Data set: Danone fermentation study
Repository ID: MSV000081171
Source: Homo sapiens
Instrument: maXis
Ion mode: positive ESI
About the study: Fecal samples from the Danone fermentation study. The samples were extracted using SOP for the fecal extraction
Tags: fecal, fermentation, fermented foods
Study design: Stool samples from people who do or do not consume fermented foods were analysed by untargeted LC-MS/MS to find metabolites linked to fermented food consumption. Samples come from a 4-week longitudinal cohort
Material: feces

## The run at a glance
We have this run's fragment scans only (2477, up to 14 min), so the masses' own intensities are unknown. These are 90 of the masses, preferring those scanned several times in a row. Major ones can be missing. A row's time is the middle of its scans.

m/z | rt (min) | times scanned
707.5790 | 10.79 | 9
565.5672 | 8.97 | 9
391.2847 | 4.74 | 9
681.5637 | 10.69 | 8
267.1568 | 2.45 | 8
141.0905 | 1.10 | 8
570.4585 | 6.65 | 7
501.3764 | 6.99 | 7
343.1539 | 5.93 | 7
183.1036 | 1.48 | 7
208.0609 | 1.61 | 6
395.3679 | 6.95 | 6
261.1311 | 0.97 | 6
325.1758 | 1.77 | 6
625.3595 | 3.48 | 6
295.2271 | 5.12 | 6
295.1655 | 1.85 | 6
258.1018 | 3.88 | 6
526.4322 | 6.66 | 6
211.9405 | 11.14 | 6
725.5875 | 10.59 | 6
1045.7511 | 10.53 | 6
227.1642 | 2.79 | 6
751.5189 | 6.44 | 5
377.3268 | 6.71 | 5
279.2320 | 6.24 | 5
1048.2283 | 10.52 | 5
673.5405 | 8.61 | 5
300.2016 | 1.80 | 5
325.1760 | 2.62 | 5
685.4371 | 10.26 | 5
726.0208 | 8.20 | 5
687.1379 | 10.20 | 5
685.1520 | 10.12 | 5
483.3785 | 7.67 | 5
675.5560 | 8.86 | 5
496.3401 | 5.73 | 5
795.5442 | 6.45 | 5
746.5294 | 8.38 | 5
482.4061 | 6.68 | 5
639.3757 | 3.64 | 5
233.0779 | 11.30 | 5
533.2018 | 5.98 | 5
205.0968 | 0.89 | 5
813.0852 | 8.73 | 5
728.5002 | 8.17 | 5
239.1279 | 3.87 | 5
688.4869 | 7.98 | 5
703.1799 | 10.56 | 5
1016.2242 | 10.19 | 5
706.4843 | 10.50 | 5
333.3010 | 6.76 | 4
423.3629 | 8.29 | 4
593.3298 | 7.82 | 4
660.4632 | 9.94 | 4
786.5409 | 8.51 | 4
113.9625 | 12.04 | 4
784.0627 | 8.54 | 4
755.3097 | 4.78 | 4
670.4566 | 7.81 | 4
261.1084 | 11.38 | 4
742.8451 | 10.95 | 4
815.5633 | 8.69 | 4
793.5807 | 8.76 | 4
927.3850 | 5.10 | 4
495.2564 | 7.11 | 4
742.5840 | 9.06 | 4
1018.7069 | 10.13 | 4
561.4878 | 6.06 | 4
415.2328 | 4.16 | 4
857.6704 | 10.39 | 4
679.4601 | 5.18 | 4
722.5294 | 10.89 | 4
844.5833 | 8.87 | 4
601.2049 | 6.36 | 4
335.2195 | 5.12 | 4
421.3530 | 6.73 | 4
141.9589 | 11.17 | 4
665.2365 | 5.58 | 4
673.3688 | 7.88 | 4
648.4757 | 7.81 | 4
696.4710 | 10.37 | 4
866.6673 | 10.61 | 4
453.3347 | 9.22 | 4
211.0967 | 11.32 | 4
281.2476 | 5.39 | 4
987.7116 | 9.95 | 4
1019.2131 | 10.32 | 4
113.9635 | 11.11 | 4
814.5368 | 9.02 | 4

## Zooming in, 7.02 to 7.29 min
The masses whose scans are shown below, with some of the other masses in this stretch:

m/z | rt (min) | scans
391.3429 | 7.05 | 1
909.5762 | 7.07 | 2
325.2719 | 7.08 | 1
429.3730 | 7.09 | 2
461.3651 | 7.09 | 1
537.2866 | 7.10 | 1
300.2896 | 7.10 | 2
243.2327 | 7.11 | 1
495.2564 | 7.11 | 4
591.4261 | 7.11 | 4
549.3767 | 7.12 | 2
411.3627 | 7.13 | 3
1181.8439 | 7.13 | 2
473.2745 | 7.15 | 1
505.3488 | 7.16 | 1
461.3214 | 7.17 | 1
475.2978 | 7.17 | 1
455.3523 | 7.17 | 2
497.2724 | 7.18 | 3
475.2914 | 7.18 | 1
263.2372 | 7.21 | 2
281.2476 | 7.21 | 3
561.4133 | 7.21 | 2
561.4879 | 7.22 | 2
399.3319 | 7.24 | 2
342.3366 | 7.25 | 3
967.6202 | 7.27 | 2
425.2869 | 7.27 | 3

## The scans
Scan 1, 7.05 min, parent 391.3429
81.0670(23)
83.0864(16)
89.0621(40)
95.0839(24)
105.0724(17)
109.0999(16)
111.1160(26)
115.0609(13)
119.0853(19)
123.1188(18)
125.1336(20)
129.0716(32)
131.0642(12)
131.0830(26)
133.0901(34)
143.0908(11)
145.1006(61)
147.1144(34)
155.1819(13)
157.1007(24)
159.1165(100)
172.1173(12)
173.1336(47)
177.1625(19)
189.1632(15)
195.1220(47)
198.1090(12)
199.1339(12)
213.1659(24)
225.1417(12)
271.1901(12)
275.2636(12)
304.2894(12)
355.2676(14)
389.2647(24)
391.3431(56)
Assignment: Low-mass fragments fit 159.1165 C12H15+, 157.1007 C12H13+, 145.1006 C11H13+, 119.0853 C9H11+.

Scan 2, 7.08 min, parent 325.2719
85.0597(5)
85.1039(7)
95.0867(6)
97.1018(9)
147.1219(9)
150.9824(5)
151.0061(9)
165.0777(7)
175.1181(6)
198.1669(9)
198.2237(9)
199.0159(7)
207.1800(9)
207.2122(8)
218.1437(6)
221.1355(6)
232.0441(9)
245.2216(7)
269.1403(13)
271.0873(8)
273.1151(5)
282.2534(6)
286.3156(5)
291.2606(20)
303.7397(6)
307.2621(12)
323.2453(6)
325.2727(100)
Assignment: Neutral losses: H2O to 307.2621. Low-mass fragments fit 97.1018 C7H13+.

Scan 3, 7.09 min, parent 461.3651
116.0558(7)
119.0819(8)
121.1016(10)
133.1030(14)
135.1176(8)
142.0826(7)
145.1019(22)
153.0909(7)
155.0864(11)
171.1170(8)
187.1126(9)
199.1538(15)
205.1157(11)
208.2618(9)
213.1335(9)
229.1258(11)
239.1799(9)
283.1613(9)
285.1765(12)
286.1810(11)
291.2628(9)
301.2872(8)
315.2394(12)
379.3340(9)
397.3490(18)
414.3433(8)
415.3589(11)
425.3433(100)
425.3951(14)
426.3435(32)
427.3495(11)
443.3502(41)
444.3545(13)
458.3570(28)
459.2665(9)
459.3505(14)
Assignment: Neutral losses: 2 H2O to 425.3433, CH2O2 to 415.3589, CH2O2 + H2O to 397.3490. Low-mass fragments fit 171.1170 C13H15+, 121.1016 C9H13+, 119.0819 C4H11N2O2+.

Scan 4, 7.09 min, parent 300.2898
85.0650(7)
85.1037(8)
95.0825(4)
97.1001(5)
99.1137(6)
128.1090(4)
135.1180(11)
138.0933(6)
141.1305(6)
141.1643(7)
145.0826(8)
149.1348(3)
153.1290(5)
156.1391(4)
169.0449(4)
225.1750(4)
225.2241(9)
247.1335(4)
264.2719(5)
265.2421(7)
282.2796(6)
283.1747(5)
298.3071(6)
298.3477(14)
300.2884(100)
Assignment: Ion formula C18H38NO2+; adduct and structure open.

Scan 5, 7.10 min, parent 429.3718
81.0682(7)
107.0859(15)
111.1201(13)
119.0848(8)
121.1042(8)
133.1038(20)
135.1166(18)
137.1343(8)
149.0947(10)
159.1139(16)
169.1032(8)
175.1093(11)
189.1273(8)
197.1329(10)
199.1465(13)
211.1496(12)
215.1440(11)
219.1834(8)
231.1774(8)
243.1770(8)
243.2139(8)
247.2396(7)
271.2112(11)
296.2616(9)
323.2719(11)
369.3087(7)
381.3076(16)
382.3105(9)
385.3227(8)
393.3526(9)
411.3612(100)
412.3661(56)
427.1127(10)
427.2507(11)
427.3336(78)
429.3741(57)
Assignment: Best ion formula, uncertain: C29H49O2+.

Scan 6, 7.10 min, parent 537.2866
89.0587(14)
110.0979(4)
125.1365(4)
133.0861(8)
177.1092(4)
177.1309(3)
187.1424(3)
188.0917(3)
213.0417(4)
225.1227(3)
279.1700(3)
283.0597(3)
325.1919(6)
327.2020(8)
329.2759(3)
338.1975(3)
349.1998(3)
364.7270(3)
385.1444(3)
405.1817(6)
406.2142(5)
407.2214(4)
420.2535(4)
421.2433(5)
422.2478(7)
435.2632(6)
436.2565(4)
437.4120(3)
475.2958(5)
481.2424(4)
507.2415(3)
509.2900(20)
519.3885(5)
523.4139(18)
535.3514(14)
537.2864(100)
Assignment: Best ion formula, uncertain: C33H37N4O3+. This scan alone may not settle the call.

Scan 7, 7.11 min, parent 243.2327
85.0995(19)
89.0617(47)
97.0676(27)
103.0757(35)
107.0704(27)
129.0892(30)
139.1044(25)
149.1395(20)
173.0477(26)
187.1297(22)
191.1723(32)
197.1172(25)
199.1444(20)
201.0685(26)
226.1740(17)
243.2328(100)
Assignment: Ion formula C15H31O2+; adduct and structure open. This scan alone may not settle the call.

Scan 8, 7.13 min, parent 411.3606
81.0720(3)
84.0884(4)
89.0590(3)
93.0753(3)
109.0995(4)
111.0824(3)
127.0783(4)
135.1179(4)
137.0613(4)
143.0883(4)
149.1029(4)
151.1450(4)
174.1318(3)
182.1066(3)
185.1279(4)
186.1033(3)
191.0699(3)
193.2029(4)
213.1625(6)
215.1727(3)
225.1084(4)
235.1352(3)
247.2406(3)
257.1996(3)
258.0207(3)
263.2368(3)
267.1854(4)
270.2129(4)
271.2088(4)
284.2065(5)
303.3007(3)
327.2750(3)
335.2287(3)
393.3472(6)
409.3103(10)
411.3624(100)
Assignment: Best ion formula, uncertain: C29H47O+. This scan alone may not settle the call.

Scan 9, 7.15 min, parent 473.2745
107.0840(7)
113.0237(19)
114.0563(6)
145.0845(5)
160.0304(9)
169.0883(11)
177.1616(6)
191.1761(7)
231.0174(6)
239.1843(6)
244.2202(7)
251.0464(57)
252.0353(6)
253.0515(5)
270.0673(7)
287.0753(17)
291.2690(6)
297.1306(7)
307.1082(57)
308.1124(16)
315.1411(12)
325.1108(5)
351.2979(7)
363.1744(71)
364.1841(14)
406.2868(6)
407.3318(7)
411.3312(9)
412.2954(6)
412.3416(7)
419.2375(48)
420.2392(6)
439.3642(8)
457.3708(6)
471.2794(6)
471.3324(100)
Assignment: Low-mass fragments fit 113.0237 C5H5O3+.

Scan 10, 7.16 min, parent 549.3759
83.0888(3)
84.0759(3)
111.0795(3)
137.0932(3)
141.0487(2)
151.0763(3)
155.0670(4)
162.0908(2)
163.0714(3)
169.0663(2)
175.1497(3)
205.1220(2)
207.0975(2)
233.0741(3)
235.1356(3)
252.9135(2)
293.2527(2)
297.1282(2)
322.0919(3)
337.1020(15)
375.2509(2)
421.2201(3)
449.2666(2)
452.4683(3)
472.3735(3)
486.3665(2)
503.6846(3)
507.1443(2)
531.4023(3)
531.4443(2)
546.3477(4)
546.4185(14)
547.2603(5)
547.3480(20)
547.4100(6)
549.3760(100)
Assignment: Best ion formula, uncertain: C32H53O7+. This scan alone may not settle the call.

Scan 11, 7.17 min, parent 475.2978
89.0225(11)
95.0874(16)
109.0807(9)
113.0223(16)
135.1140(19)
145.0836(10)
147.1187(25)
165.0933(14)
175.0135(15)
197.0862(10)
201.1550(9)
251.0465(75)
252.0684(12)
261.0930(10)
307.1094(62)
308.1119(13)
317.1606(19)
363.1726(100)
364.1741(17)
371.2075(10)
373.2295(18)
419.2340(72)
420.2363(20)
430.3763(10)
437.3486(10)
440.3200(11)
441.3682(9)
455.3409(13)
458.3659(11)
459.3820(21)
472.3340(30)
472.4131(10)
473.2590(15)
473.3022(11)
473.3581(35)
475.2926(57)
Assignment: Ranked ion formulas (unconfirmed): C23H49NaO4PS+, score 0.21. Neutral losses: C4H8 to 419.2340.

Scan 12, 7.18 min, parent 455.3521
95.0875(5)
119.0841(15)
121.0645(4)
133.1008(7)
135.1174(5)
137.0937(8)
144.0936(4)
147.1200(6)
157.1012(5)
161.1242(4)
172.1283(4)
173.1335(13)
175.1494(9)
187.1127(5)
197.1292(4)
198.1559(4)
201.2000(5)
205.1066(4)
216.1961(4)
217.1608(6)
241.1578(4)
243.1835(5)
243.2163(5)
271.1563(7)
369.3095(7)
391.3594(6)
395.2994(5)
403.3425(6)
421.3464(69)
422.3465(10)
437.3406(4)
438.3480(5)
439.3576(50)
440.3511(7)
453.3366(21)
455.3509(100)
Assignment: Ion formula C30H47O3+; adduct and structure open.

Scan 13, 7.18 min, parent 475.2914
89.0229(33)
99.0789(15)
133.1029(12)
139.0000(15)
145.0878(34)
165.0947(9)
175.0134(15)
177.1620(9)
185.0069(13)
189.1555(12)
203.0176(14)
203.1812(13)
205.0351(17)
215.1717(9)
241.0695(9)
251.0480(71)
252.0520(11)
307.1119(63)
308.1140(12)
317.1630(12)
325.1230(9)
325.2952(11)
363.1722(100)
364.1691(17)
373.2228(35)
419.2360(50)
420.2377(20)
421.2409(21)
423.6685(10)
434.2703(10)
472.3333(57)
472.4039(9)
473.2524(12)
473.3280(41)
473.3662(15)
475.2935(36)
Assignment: Best ion formula, uncertain: C28H40N2NaO3+. This scan alone may not settle the call. Some main peaks are unassigned, so the spectrum may be mixed.

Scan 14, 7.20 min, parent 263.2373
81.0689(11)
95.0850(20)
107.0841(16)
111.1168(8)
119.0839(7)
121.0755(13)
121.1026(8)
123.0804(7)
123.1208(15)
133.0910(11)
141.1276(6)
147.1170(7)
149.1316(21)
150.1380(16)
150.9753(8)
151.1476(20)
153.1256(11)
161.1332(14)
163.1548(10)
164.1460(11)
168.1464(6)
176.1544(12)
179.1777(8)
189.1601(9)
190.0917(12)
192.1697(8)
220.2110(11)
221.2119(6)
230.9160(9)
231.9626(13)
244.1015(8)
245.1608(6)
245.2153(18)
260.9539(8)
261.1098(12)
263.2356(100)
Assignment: Best ion formula, uncertain: C18H31O+.

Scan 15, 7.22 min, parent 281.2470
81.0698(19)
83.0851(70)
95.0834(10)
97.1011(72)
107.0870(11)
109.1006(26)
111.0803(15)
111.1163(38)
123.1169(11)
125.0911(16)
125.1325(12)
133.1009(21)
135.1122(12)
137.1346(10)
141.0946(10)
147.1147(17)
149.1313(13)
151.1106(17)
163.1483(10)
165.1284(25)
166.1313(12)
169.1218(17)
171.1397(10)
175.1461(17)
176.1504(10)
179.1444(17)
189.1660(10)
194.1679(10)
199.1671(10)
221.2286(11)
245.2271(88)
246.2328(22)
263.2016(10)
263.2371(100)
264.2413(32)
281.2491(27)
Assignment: Ion C18H33O2+, likely [M+H]+ of C18H32O2; structure open. Confidence 0.82. Likely class: Fatty Acyls.
Peaks:
81.0698 C6H9+
83.0851 C6H11+
97.1011 C7H13+
109.1006 C8H13+
111.0803 C7H11O+
111.1163 C8H15+
123.1169 C9H15+
125.1325 C9H17+
133.1009 C10H13+
163.1483 C12H19+
169.1218 C10H17O2+
245.2271 C18H29+ loss of 2 H2O
263.2371 C18H31O+ loss of H2O
281.2491 C18H33O2+ (precursor)

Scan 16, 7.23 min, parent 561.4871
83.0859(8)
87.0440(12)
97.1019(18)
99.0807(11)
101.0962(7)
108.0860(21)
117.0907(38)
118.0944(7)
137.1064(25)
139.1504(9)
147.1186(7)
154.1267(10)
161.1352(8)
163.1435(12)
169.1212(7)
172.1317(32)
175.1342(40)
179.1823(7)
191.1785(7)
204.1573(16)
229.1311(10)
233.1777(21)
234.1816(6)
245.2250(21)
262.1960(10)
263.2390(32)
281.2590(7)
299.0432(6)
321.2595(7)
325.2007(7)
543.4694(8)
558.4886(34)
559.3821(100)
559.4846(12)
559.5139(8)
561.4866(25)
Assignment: Appears at about the same time as scan 15, and the two masses fit one molecule, C18H32O2, as [M+H]+ there and [2M+H]+ here. The ion is then C36H65O4+.

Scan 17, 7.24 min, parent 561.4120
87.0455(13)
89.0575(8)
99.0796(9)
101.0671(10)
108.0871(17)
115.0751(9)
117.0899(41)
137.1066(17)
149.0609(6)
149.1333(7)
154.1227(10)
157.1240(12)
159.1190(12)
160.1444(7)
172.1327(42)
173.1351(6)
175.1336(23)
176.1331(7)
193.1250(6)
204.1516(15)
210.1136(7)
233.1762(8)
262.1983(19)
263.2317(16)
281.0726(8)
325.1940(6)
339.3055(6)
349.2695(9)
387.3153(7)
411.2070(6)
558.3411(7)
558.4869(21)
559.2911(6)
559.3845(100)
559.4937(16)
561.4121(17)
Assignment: Best ion formula, uncertain: C34H57O6+. This scan alone may not settle the call. Some main peaks are unassigned, so the spectrum may be mixed.

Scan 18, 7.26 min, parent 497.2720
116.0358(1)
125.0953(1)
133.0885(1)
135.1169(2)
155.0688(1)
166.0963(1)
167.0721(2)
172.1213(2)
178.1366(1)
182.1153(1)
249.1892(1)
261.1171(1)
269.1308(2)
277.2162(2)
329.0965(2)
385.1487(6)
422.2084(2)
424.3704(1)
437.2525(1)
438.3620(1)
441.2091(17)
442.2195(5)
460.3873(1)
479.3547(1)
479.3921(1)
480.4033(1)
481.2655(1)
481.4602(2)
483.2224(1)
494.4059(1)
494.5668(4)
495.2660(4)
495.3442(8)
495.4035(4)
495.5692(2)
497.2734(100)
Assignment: Neutral losses: C4H8 to 441.2091. Low-mass fragments fit 135.1169 C10H15+.

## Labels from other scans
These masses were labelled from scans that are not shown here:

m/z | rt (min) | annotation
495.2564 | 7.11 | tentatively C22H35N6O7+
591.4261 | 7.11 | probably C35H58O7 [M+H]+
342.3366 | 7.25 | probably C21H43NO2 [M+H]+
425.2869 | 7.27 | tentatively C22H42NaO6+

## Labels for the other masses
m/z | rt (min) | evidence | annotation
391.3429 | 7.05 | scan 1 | not assigned
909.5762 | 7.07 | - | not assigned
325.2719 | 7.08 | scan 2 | not assigned
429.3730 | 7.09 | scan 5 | tentatively C29H49O2+
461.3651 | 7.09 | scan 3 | not assigned
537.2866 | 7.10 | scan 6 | tentatively C33H37N4O3+
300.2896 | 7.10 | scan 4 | probably C18H38NO2+
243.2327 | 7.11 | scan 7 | probably C15H31O2+
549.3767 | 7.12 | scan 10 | tentatively C32H53O7+
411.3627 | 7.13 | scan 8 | tentatively C29H47O+
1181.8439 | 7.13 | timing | probably [2M+H]+ of the molecule that gives 591.4261 (C35H58O7)
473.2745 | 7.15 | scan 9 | not assigned
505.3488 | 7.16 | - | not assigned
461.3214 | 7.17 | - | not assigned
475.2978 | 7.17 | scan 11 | not assigned
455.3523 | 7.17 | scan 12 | probably C30H47O3+
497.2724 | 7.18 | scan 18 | not assigned
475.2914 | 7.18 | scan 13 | tentatively C28H40N2NaO3+ (the spectrum may be mixed)
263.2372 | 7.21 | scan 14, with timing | probably [M+H-H2O]+ of the molecule that gives 281.2476 (C18H32O2)
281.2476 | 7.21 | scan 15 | probably C18H32O2 [M+H]+
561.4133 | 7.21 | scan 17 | tentatively C34H57O6+ (the spectrum may be mixed)
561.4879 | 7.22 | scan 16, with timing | probably [2M+H]+ of the molecule that gives 281.2476 (C18H32O2)
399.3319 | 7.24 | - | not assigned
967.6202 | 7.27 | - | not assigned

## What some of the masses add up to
- At 7.11 min, 2 masses probably come from one molecule, C35H58O7: 591.4261 [M+H]+ and 1181.8439 [2M+H]+.
- At 7.21 min, 3 masses probably come from one molecule, C18H32O2: 281.2476 [M+H]+, 263.2372 [M+H-H2O]+ and 561.4879 [2M+H]+.